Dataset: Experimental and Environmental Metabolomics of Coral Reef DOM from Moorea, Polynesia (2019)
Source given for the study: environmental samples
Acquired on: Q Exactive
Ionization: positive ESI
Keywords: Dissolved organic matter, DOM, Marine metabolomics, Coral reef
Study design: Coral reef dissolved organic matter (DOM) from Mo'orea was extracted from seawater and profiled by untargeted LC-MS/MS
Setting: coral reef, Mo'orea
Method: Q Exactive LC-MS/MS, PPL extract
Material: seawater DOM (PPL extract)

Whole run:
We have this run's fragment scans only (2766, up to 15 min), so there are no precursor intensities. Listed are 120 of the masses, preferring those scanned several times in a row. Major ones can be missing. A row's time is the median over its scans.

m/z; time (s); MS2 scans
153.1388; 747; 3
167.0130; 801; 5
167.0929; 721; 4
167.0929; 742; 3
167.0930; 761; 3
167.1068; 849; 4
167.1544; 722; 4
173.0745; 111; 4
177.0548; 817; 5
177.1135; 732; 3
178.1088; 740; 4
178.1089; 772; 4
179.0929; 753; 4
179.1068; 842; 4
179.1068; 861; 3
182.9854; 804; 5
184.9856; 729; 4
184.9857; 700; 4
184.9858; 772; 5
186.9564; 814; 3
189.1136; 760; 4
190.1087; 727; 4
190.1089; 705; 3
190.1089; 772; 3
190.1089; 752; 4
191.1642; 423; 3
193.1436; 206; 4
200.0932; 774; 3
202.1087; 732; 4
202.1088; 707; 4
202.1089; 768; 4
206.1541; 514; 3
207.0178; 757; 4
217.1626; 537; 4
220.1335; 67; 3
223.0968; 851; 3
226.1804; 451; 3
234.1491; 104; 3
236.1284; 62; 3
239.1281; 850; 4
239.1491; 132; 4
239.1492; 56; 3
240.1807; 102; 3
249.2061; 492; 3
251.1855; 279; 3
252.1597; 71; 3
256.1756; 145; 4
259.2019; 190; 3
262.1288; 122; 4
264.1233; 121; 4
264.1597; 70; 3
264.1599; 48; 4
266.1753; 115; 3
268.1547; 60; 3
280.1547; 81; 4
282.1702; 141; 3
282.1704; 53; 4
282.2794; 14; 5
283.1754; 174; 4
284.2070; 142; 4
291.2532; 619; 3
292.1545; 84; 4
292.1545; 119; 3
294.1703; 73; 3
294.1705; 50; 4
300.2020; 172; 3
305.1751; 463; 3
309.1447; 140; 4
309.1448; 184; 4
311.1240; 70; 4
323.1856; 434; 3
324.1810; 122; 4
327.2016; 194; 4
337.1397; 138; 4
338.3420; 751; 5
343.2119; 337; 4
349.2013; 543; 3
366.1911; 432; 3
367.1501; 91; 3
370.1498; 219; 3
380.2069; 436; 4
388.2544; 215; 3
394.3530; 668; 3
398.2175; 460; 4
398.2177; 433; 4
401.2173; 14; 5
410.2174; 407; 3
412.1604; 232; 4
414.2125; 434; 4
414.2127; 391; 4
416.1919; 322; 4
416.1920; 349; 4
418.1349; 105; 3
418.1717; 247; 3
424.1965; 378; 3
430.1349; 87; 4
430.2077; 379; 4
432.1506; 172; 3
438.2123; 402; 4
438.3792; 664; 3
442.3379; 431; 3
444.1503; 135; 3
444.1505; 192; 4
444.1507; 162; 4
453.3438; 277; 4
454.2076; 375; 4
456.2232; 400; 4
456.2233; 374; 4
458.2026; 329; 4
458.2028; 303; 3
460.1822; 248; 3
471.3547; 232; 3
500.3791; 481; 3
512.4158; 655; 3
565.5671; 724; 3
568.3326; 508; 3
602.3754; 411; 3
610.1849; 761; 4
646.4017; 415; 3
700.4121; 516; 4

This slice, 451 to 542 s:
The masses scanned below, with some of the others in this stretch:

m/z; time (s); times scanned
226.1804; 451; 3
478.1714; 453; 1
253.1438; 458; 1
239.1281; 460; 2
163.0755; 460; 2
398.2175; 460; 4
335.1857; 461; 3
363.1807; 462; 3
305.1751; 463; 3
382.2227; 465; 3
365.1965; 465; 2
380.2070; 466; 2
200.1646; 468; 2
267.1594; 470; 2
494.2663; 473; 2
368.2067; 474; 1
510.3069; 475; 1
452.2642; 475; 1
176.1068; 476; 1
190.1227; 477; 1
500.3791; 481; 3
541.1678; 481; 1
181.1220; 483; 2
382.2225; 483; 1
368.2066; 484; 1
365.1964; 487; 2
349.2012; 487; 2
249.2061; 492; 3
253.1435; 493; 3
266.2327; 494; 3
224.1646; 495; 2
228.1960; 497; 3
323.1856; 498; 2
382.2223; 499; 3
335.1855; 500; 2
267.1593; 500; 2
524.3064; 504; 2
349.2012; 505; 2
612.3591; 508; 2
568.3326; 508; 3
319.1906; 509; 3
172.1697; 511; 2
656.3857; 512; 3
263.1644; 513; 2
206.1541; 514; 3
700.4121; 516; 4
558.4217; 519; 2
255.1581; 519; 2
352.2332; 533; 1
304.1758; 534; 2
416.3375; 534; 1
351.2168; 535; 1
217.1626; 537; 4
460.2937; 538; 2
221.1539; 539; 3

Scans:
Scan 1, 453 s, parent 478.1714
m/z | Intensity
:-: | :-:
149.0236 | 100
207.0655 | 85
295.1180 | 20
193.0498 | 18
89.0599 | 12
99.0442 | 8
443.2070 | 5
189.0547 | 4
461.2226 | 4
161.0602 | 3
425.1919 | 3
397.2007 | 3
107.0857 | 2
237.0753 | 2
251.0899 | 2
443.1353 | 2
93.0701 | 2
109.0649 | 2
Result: C23H28NO10+; most likely C23H24O10 as [M+NH4]+. No structure assigned. Likely class: Carboxylic acids and derivatives.
Peak formulas, by exact mass:
- 295.1180 = C15H19O6+
- 207.0655 = C11H11O4+
- 193.0498 = C10H9O4+
- 149.0236 = C8H5O3+
- 99.0442 = C5H7O2+
- 89.0599 = C4H9O2+

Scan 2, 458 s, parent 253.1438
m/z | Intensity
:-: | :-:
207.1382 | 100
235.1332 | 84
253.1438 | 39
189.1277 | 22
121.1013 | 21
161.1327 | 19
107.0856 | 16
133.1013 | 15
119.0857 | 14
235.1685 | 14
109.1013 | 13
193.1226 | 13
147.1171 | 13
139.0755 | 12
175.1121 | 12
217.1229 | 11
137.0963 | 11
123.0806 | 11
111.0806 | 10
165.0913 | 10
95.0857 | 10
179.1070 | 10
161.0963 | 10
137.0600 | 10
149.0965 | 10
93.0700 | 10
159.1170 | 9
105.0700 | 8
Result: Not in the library, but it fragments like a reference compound (CC(C(=O)O)=C1CCC2(C)CCC(O)C(C)C2C1=O) offset by -14.0157 = -CH2. (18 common, 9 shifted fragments) Ion C14H21O4+, neutral C14H20O4. Suggests one CH2 fewer (demethylated form or lower homolog). The formula is firmer than the structure.
Peak formulas, by exact mass:
- 253.1438 = C14H21O4+ precursor
- 235.1332 = C14H19O3+
- 217.1229 = C14H17O2+
- 207.1382 = C13H19O2+
- 193.1226 = C12H17O2+
- 189.1277 = C13H17O+
- 175.1121 = C12H15O+
- 161.1327 = C12H17+
- 161.0963 = C11H13O+
- 159.1170 = C12H15+
- 149.0965 = C10H13O+
- 147.1171 = C11H15+
- 137.0963 = C9H13O+
- 133.1013 = C10H13+
- 123.0806 = C8H11O+
- 121.1013 = C9H13+
- 119.0857 = C9H11+
- 111.0806 = C7H11O+
- 109.1013 = C8H13+
- 107.0856 = C8H11+
- 105.0700 = C8H9+
- 95.0857 = C7H11+
- 93.0700 = C7H9+

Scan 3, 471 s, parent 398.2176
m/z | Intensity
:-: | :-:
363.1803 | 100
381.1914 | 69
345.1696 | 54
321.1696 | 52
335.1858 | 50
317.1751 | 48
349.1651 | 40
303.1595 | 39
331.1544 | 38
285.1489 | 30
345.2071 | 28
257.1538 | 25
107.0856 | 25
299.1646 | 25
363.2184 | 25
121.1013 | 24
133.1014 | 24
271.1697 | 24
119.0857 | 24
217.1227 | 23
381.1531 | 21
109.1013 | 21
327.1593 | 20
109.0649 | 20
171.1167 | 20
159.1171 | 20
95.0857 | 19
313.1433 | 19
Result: C20H32NO7+; most likely C20H28O7 as [M+NH4]+. No structure assigned.
Peak formulas, by exact mass:
- 381.1914 = C20H29O7+
- 363.1803 = C20H27O6+
- 349.1651 = C19H25O6+
- 345.1696 = C20H25O5+
- 335.1858 = C19H27O5+
- 331.1544 = C19H23O5+
- 327.1593 = C20H23O4+
- 321.1696 = C18H25O5+
- 317.1751 = C19H25O4+
- 313.1433 = C19H21O4+
- 303.1595 = C18H23O4+
- 299.1646 = C19H23O3+
- 285.1489 = C18H21O3+
- 271.1697 = C18H23O2+
- 257.1538 = C17H21O2+
- 217.1227 = C14H17O2+
- 171.1167 = C13H15+
- 159.1171 = C12H15+
- 133.1014 = C10H13+
- 121.1013 = C9H13+
- 119.0857 = C9H11+
- 109.1013 = C8H13+
- 109.0649 = C7H9O+
- 107.0856 = C8H11+
- 95.0857 = C7H11+

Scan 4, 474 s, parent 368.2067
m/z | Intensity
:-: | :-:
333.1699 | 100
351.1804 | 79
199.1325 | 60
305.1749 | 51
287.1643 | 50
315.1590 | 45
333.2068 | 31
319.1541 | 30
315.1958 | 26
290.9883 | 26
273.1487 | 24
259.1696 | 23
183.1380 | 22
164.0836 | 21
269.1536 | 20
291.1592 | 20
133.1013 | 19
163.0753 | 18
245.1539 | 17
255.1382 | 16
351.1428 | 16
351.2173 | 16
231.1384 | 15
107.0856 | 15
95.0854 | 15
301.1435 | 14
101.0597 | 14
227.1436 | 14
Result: C19H30NO6+; most likely C19H26O6 as [M+NH4]+. No structure assigned.
Peak formulas, by exact mass:
- 351.1804 = C19H27O6+
- 333.1699 = C19H25O5+
- 319.1541 = C18H23O5+
- 315.1590 = C19H23O4+
- 305.1749 = C18H25O4+
- 301.1435 = C18H21O4+
- 291.1592 = C17H23O4+
- 287.1643 = C18H23O3+
- 273.1487 = C17H21O3+
- 269.1536 = C18H21O2+
- 259.1696 = C17H23O2+
- 255.1382 = C17H19O2+
- 245.1539 = C16H21O2+
- 231.1384 = C15H19O2+
- 227.1436 = C16H19O+
- 199.1325 = C11H19O3+
- 183.1380 = C11H19O2+
- 164.0836 = C10H12O2+•
- 163.0753 = C10H11O2+
- 133.1013 = C10H13+
- 107.0856 = C8H11+
- 101.0597 = C5H9O2+
- 95.0854 = C7H11+

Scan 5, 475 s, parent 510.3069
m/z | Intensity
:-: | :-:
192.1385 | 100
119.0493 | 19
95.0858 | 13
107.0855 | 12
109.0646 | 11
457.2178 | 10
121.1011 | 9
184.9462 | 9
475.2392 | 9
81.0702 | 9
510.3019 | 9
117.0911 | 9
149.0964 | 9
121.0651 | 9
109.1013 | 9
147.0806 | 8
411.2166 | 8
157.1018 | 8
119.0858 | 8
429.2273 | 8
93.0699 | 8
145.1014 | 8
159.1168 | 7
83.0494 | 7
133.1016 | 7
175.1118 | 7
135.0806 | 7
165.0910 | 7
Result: The ion is C27H44NO8+.
Peak formulas, by exact mass:
- 510.3019 = C27H44NO8+ precursor
- 429.2273 = C25H33O6+
- 411.2166 = C25H31O5+
- 192.1385 = C12H18NO+
- 175.1118 = C12H15O+
- 165.0910 = C10H13O2+
- 159.1168 = C12H15+
- 157.1018 = C12H13+
- 149.0964 = C10H13O+
- 147.0806 = C10H11O+
- 145.1014 = C11H13+
- 135.0806 = C9H11O+
- 133.1016 = C10H13+
- 121.1011 = C9H13+
- 121.0651 = C8H9O+
- 119.0858 = C9H11+
- 119.0493 = C8H7O+
- 117.0911 = C6H13O2+
- 109.1013 = C8H13+
- 109.0646 = C7H9O+
- 107.0855 = C8H11+
- 95.0858 = C7H11+
- 93.0699 = C7H9+
- 83.0494 = C5H7O+
- 81.0702 = C6H9+

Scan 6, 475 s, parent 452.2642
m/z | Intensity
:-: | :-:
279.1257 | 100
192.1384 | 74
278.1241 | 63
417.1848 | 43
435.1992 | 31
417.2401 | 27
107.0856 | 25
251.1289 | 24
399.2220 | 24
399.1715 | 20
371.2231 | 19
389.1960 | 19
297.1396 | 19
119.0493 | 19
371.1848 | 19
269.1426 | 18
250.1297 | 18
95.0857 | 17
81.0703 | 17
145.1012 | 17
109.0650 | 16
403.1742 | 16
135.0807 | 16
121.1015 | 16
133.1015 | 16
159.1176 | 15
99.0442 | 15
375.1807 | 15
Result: The ion is C24H38NO7+.
Peak formulas, by exact mass:
- 389.1960 = C22H29O6+
- 375.1807 = C21H27O6+
- 371.2231 = C23H31O4+
- 371.1848 = C22H27O5+
- 278.1241 = C11H20NO7+
- 251.1289 = C14H19O4+
- 250.1297 = C10H20NO6+
- 192.1384 = C12H18NO+
- 159.1176 = C12H15+
- 145.1012 = C11H13+
- 135.0807 = C9H11O+
- 133.1015 = C10H13+
- 121.1015 = C9H13+
- 119.0493 = C8H7O+
- 109.0650 = C7H9O+
- 107.0856 = C8H11+
- 99.0442 = C5H7O2+
- 95.0857 = C7H11+
- 81.0703 = C6H9+

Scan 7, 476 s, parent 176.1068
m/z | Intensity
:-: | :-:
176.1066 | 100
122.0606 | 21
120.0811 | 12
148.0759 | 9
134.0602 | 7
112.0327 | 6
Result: The ion is C11H14NO+.
Peak formulas, by exact mass:
- 176.1066 = C11H14NO+ precursor
- 148.0759 = C9H10NO+
- 134.0602 = C8H8NO+
- 122.0606 = C7H8NO+
- 120.0811 = C8H10N+

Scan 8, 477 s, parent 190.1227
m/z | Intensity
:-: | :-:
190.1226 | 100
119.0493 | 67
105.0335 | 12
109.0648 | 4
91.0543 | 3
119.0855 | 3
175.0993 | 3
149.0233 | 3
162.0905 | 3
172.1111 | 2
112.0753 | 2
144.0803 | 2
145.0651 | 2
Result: The ion is C12H16NO+.
Peak formulas, by exact mass:
- 190.1226 = C12H16NO+ precursor
- 119.0855 = C9H11+
- 119.0493 = C8H7O+
- 109.0648 = C7H9O+
- 105.0335 = C7H5O+
- 91.0543 = C7H7+

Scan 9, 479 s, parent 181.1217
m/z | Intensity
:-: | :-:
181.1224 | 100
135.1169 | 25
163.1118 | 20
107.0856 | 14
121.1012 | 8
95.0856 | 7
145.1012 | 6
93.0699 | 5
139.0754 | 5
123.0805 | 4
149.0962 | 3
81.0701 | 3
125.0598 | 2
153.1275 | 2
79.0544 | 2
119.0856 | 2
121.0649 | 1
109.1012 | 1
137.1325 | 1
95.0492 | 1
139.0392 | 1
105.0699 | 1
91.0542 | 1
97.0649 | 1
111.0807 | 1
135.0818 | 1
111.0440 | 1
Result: [M+H]+ of Dihydroactinidiolide (C11H16O2); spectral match. C1(=O)C=C2C(C)(C)CCCC2(C)O1. Class: Organoheterocyclic compounds > Benzofurans.
Peak formulas, by exact mass:
- 181.1224 = C11H17O2+ precursor
- 163.1118 = C11H15O+
- 153.1275 = C10H17O+
- 145.1012 = C11H13+
- 139.0754 = C8H11O2+
- 137.1325 = C10H17+
- 135.1169 = C10H15+
- 125.0598 = C7H9O2+
- 123.0805 = C8H11O+
- 121.1012 = C9H13+
- 121.0649 = C8H9O+
- 119.0856 = C9H11+
- 111.0440 = C6H7O2+
- 109.1012 = C8H13+
- 107.0856 = C8H11+
- 105.0699 = C8H9+
- 97.0649 = C6H9O+
- 95.0856 = C7H11+
- 93.0699 = C7H9+
- 91.0542 = C7H7+
- 81.0701 = C6H9+
- 79.0544 = C6H7+

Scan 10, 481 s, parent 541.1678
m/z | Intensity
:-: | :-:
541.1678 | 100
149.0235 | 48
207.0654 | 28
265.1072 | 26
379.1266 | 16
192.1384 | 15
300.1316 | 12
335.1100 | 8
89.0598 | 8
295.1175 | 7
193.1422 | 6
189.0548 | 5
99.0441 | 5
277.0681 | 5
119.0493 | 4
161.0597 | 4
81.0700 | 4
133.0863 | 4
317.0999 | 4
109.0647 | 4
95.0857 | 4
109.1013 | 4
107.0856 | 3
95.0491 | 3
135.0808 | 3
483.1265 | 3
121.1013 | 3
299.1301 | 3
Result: C26H30NaO11+; most likely C26H30O11 as [M+Na]+. No structure assigned.
Peak formulas, by exact mass:
- 541.1678 = C26H30NaO11+ precursor
- 483.1265 = C23H24NaO10+
- 335.1100 = C15H20NaO7+
- 317.0999 = C15H18NaO6+
- 295.1175 = C15H19O6+
- 277.0681 = C12H14NaO6+
- 265.1072 = C14H17O5+
- 207.0654 = C11H11O4+
- 189.0548 = C11H9O3+
- 161.0597 = C10H9O2+
- 149.0235 = C8H5O3+
- 135.0808 = C9H11O+
- 133.0863 = C6H13O3+
- 121.1013 = C9H13+
- 119.0493 = C8H7O+
- 109.1013 = C8H13+
- 109.0647 = C7H9O+
- 107.0856 = C8H11+
- 99.0441 = C5H7O2+
- 95.0857 = C7H11+
- 95.0491 = C6H7O+
- 89.0598 = C4H9O2+
- 81.0700 = C6H9+

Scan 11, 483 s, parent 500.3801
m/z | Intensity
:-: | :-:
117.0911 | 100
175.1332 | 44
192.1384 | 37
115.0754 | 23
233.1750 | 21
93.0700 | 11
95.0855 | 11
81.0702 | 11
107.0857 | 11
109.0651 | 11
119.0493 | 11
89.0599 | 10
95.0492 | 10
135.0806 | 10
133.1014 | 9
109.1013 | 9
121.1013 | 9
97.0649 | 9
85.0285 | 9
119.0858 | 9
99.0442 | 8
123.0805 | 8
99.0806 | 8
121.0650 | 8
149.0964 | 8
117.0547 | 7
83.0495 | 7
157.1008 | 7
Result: The ion is C24H54NO9+. Likely class: Organooxygen compounds.
Peak formulas, by exact mass:
- 233.1750 = C12H25O4+
- 192.1384 = C12H18NO+
- 175.1332 = C9H19O3+
- 157.1008 = C12H13+
- 149.0964 = C10H13O+
- 135.0806 = C9H11O+
- 133.1014 = C10H13+
- 123.0805 = C8H11O+
- 121.1013 = C9H13+
- 121.0650 = C8H9O+
- 119.0858 = C9H11+
- 119.0493 = C8H7O+
- 117.0911 = C6H13O2+
- 117.0547 = C5H9O3+
- 115.0754 = C6H11O2+
- 109.1013 = C8H13+
- 109.0651 = C7H9O+
- 107.0857 = C8H11+
- 99.0806 = C6H11O+
- 99.0442 = C5H7O2+
- 97.0649 = C6H9O+
- 95.0855 = C7H11+
- 95.0492 = C6H7O+
- 93.0700 = C7H9+
- 89.0599 = C4H9O2+
- 85.0285 = C4H5O2+
- 83.0495 = C5H7O+
- 81.0702 = C6H9+

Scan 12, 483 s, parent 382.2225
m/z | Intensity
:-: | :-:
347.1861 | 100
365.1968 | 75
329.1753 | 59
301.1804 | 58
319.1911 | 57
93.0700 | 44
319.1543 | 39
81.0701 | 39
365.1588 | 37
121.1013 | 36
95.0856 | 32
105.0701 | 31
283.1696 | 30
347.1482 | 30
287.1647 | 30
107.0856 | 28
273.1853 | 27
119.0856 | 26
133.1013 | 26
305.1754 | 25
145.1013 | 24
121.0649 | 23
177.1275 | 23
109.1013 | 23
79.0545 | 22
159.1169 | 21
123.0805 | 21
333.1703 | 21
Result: C20H32NO6+; most likely C20H28O6 as [M+NH4]+. No structure assigned.
Peak formulas, by exact mass:
- 365.1968 = C20H29O6+
- 347.1861 = C20H27O5+
- 333.1703 = C19H25O5+
- 329.1753 = C20H25O4+
- 319.1911 = C19H27O4+
- 319.1543 = C18H23O5+
- 305.1754 = C18H25O4+
- 301.1804 = C19H25O3+
- 287.1647 = C18H23O3+
- 283.1696 = C19H23O2+
- 273.1853 = C18H25O2+
- 177.1275 = C12H17O+
- 159.1169 = C12H15+
- 145.1013 = C11H13+
- 133.1013 = C10H13+
- 123.0805 = C8H11O+
- 121.1013 = C9H13+
- 121.0649 = C8H9O+
- 119.0856 = C9H11+
- 109.1013 = C8H13+
- 107.0856 = C8H11+
- 105.0701 = C8H9+
- 95.0856 = C7H11+
- 93.0700 = C7H9+
- 81.0701 = C6H9+
- 79.0545 = C6H7+

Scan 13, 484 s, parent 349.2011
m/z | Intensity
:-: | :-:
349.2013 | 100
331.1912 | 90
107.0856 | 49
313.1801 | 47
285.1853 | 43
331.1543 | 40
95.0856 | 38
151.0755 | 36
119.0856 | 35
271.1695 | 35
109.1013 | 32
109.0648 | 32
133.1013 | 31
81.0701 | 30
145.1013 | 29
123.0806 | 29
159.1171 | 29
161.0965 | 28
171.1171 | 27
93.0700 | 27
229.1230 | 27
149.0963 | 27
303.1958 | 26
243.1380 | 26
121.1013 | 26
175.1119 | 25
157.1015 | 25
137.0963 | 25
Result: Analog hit: 3,8,12,16-tetramethyl-7,18-dioxatricyclo[13.3.0.06,8]octadeca-2,11,15-trien-17-one | CC1=CCCC2(C)OC2CCC(C)=CC2OC(=O)C(C)=C2CC1 | [M+H]+ | delta +31.9898 | +O2. 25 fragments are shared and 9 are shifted. Likely C20H28O5, observed as [M+H]+. The scaffold is a hypothesis.
Peak formulas, by exact mass:
- 349.2013 = C20H29O5+ precursor
- 331.1912 = C20H27O4+
- 313.1801 = C20H25O3+
- 303.1958 = C19H27O3+
- 285.1853 = C19H25O2+
- 243.1380 = C16H19O2+
- 229.1230 = C15H17O2+
- 175.1119 = C12H15O+
- 171.1171 = C13H15+
- 161.0965 = C11H13O+
- 159.1171 = C12H15+
- 157.1015 = C12H13+
- 151.0755 = C9H11O2+
- 149.0963 = C10H13O+
- 145.1013 = C11H13+
- 133.1013 = C10H13+
- 121.1013 = C9H13+
- 119.0856 = C9H11+
- 109.1013 = C8H13+
- 107.0856 = C8H11+
- 95.0856 = C7H11+
- 93.0700 = C7H9+
- 81.0701 = C6H9+

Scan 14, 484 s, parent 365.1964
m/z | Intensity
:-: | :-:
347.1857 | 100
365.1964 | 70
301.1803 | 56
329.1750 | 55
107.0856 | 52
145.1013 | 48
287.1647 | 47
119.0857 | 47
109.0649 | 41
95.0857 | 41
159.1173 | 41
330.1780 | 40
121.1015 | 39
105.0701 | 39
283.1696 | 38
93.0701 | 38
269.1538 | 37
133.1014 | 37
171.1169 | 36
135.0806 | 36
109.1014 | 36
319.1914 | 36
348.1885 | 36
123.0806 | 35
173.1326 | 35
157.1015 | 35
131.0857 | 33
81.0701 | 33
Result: Elutes with scan 12, and the two masses fit one molecule, C20H28O6, as [M+NH4]+ there and [M+H]+ here. That would make the ion C20H29O6+.
Peak formulas, by exact mass:
- 365.1964 = C20H29O6+ precursor
- 347.1857 = C20H27O5+
- 329.1750 = C20H25O4+
- 319.1914 = C19H27O4+
- 301.1803 = C19H25O3+
- 287.1647 = C18H23O3+
- 283.1696 = C19H23O2+
- 269.1538 = C18H21O2+
- 173.1326 = C13H17+
- 171.1169 = C13H15+
- 159.1173 = C12H15+
- 157.1015 = C12H13+
- 145.1013 = C11H13+
- 135.0806 = C9H11O+
- 133.1014 = C10H13+
- 131.0857 = C10H11+
- 123.0806 = C8H11O+
- 121.1015 = C9H13+
- 119.0857 = C9H11+
- 109.1014 = C8H13+
- 109.0649 = C7H9O+
- 107.0856 = C8H11+
- 105.0701 = C8H9+
- 95.0857 = C7H11+
- 93.0701 = C7H9+
- 81.0701 = C6H9+

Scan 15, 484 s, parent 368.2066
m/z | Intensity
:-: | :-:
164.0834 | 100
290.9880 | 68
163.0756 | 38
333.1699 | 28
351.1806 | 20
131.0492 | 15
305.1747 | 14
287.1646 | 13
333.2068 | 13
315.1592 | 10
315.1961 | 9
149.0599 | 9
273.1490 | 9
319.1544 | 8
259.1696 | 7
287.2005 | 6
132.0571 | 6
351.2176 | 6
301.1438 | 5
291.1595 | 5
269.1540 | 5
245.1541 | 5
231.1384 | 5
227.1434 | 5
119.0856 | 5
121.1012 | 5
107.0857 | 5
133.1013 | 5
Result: C19H30NO6+; most likely C19H26O6 as [M+NH4]+. No structure assigned.
Peak formulas, by exact mass:
- 351.1806 = C19H27O6+
- 333.1699 = C19H25O5+
- 319.1544 = C18H23O5+
- 315.1592 = C19H23O4+
- 305.1747 = C18H25O4+
- 301.1438 = C18H21O4+
- 291.1595 = C17H23O4+
- 287.1646 = C18H23O3+
- 273.1490 = C17H21O3+
- 269.1540 = C18H21O2+
- 259.1696 = C17H23O2+
- 245.1541 = C16H21O2+
- 231.1384 = C15H19O2+
- 227.1434 = C16H19O+
- 164.0834 = C10H12O2+•
- 163.0756 = C10H11O2+
- 149.0599 = C9H9O2+
- 133.1013 = C10H13+
- 131.0492 = C9H7O+
- 121.1012 = C9H13+
- 119.0856 = C9H11+
- 107.0857 = C8H11+

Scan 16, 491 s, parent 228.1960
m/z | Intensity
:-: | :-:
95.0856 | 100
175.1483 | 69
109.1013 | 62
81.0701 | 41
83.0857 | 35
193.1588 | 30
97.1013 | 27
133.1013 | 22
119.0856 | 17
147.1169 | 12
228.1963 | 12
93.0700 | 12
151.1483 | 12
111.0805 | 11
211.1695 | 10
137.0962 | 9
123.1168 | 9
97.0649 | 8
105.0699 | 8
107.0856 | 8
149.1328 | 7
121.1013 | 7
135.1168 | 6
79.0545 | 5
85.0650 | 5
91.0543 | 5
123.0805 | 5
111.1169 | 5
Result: The ion is C13H26NO2+. Likely class: Fatty Acyls.
Peak formulas, by exact mass:
- 228.1963 = C13H26NO2+ precursor
- 211.1695 = C13H23O2+
- 193.1588 = C13H21O+
- 175.1483 = C13H19+
- 151.1483 = C11H19+
- 149.1328 = C11H17+
- 147.1169 = C11H15+
- 135.1168 = C10H15+
- 133.1013 = C10H13+
- 123.1168 = C9H15+
- 123.0805 = C8H11O+
- 121.1013 = C9H13+
- 119.0856 = C9H11+
- 111.1169 = C8H15+
- 111.0805 = C7H11O+
- 109.1013 = C8H13+
- 107.0856 = C8H11+
- 105.0699 = C8H9+
- 97.1013 = C7H13+
- 97.0649 = C6H9O+
- 95.0856 = C7H11+
- 93.0700 = C7H9+
- 91.0543 = C7H7+
- 85.0650 = C5H9O+
- 83.0857 = C6H11+
- 81.0701 = C6H9+
- 79.0545 = C6H7+

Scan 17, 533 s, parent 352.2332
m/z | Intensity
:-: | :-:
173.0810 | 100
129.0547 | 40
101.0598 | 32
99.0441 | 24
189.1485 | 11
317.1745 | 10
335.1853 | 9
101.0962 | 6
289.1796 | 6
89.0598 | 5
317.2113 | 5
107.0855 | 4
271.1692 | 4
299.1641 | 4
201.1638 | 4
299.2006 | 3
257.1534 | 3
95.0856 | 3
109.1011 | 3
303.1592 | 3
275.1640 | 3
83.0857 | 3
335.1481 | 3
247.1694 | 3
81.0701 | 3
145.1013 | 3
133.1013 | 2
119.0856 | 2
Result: [M+NH4]+ of C16H30O7; a weak lead is 6-[2-[2-(2-butoxyethoxy)ethoxy]ethoxy]-6-oxohexanoic acid, CCCCOCCOCCOCCOC(=O)CCCCC(=O)O or something close to it.
Structure candidates for C16H30O7 [M+NH4]+, most likely first:
- 6-[2-[2-(2-butoxyethoxy)ethoxy]ethoxy]-6-oxohexanoic acid, CCCCOCCOCCOCCOC(=O)CCCCC(=O)O 33%
- other 67%
Peak formulas, by exact mass:
- 189.1485 = C10H21O3+
- 173.0810 = C8H13O4+
- 129.0547 = C6H9O3+
- 107.0855 = C8H11+
- 101.0962 = C6H13O+
- 101.0598 = C5H9O2+
- 99.0441 = C5H7O2+
- 89.0598 = C4H9O2+

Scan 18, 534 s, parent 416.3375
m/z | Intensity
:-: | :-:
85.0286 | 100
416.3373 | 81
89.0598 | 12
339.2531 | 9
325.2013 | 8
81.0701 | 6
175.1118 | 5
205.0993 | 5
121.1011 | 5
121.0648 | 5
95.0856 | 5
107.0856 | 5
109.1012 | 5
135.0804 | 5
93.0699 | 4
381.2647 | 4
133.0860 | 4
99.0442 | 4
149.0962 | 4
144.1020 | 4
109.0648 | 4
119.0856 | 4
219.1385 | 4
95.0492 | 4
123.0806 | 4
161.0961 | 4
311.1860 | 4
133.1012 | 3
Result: Lipid: CAR 16:0;O (C23H45NO5, [M+H]+).
Peak formulas, by exact mass:
- 416.3373 = C23H46NO5+ precursor
- 339.2531 = C20H35O4+
- 175.1118 = C12H15O+
- 135.0804 = C9H11O+
- 121.1011 = C9H13+
- 121.0648 = C8H9O+
- 109.1012 = C8H13+
- 107.0856 = C8H11+
- 99.0442 = C5H7O2+
- 95.0856 = C7H11+
- 93.0699 = C7H9+
- 85.0286 = C4H5O2+
- 81.0701 = C6H9+

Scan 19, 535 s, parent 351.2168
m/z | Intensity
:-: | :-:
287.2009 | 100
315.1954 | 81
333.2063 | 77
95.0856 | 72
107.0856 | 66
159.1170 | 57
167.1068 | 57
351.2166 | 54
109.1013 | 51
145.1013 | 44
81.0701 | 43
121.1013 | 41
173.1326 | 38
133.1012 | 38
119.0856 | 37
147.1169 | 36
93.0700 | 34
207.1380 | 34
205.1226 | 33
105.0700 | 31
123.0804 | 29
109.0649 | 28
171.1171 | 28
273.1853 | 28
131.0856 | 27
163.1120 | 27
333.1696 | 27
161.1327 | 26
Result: C20H31O5+; most likely C20H30O5 as [M+H]+. No structure assigned.
Peak formulas, by exact mass:
- 351.2166 = C20H31O5+ precursor
- 333.2063 = C20H29O4+
- 315.1954 = C20H27O3+
- 287.2009 = C19H27O2+
- 273.1853 = C18H25O2+
- 207.1380 = C13H19O2+
- 205.1226 = C13H17O2+
- 173.1326 = C13H17+
- 171.1171 = C13H15+
- 167.1068 = C10H15O2+
- 163.1120 = C11H15O+
- 161.1327 = C12H17+
- 159.1170 = C12H15+
- 147.1169 = C11H15+
- 145.1013 = C11H13+
- 133.1012 = C10H13+
- 131.0856 = C10H11+
- 123.0804 = C8H11O+
- 121.1013 = C9H13+
- 119.0856 = C9H11+
- 109.1013 = C8H13+
- 109.0649 = C7H9O+
- 107.0856 = C8H11+
- 105.0700 = C8H9+
- 95.0856 = C7H11+
- 93.0700 = C7H9+
- 81.0701 = C6H9+

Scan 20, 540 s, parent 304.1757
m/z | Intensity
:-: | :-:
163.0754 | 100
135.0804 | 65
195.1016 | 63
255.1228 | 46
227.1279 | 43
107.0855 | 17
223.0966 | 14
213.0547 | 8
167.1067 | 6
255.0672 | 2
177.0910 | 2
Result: The ion is C14H26NO6+.
Peak formulas, by exact mass:
- 255.1228 = C13H19O5+
- 227.1279 = C12H19O4+
- 223.0966 = C12H15O4+
- 195.1016 = C11H15O3+
- 167.1067 = C10H15O2+
- 163.0754 = C10H11O2+
- 135.0804 = C9H11O+
- 107.0855 = C8H11+

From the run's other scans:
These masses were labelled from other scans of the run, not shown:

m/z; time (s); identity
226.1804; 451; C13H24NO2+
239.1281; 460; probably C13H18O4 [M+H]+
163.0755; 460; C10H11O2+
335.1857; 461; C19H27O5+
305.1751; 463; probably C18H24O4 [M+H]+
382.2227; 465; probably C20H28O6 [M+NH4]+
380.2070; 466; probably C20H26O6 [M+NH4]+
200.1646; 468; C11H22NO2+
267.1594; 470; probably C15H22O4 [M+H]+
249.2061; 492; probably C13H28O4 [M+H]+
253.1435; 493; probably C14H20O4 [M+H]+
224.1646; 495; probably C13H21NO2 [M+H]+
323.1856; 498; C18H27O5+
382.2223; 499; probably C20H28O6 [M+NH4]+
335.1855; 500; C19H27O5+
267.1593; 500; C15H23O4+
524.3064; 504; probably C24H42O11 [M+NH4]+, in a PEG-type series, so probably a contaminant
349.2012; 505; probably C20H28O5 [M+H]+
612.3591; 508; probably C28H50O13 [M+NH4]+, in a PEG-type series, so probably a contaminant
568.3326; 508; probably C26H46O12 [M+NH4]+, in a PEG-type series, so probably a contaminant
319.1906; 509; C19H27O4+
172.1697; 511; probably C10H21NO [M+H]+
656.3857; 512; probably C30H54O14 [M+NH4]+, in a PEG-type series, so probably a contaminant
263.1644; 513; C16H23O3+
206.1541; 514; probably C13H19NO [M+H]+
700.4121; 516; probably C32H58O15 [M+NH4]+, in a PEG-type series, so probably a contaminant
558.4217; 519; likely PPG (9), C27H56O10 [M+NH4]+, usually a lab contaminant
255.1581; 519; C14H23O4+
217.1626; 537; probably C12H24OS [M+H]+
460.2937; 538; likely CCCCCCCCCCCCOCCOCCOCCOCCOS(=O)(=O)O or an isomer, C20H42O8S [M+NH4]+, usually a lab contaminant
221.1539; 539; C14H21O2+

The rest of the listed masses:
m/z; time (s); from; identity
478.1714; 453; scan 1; probably C23H24O10 [M+NH4]+
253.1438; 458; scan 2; C14H21O4+
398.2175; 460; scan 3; probably C20H28O7 [M+NH4]+
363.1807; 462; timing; probably [M+H-H2O]+ of the molecule that gives 398.2175 (C20H28O7)
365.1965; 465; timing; probably [M+H]+ of the molecule that gives 382.2227 (C20H28O6)
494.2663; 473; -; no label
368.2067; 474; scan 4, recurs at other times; probably C19H26O6 [M+NH4]+ (perhaps background, or a peak's tail)
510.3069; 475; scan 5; C27H44NO8+
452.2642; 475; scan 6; C24H38NO7+
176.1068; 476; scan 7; C11H14NO+
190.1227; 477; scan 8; C12H16NO+
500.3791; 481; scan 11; C24H54NO9+
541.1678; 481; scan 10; probably C26H30O11 [M+Na]+
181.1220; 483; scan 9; putatively Dihydroactinidiolide, C11H16O2 [M+H]+
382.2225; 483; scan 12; probably C20H28O6 [M+NH4]+
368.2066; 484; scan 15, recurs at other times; probably C19H26O6 [M+NH4]+ (perhaps background, or a peak's tail)
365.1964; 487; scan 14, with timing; probably [M+H]+ of the molecule that gives 382.2225 (C20H28O6)
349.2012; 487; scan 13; probably C20H28O5 [M+H]+
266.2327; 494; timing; probably [M+NH4]+ of the molecule that gives 249.2061 (C13H28O4)
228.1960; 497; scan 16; C13H26NO2+
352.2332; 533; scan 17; tentatively 6-[2-[2-(2-butoxyethoxy)ethoxy]ethoxy]-6-oxohexanoic acid or an isomer, C16H30O7 [M+NH4]+, usually a lab contaminant
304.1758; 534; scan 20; C14H26NO6+
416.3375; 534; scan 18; CAR 16:0;O, C23H45NO5 [M+H]+
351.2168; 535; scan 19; probably C20H30O5 [M+H]+

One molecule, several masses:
- At 460 s, 2 masses probably come from one molecule, C20H28O7: 398.2175 [M+NH4]+ and 363.1807 [M+H-H2O]+.
- At 465 s, 2 masses probably come from one molecule, C20H28O6: 382.2227 [M+NH4]+ and 365.1965 [M+H]+.
- At 483 s, 2 masses probably come from one molecule, C20H28O6: 382.2225 [M+NH4]+ and 365.1964 [M+H]+.
- At 492 s, 2 masses probably come from one molecule, C13H28O4: 249.2061 [M+H]+ and 266.2327 [M+NH4]+.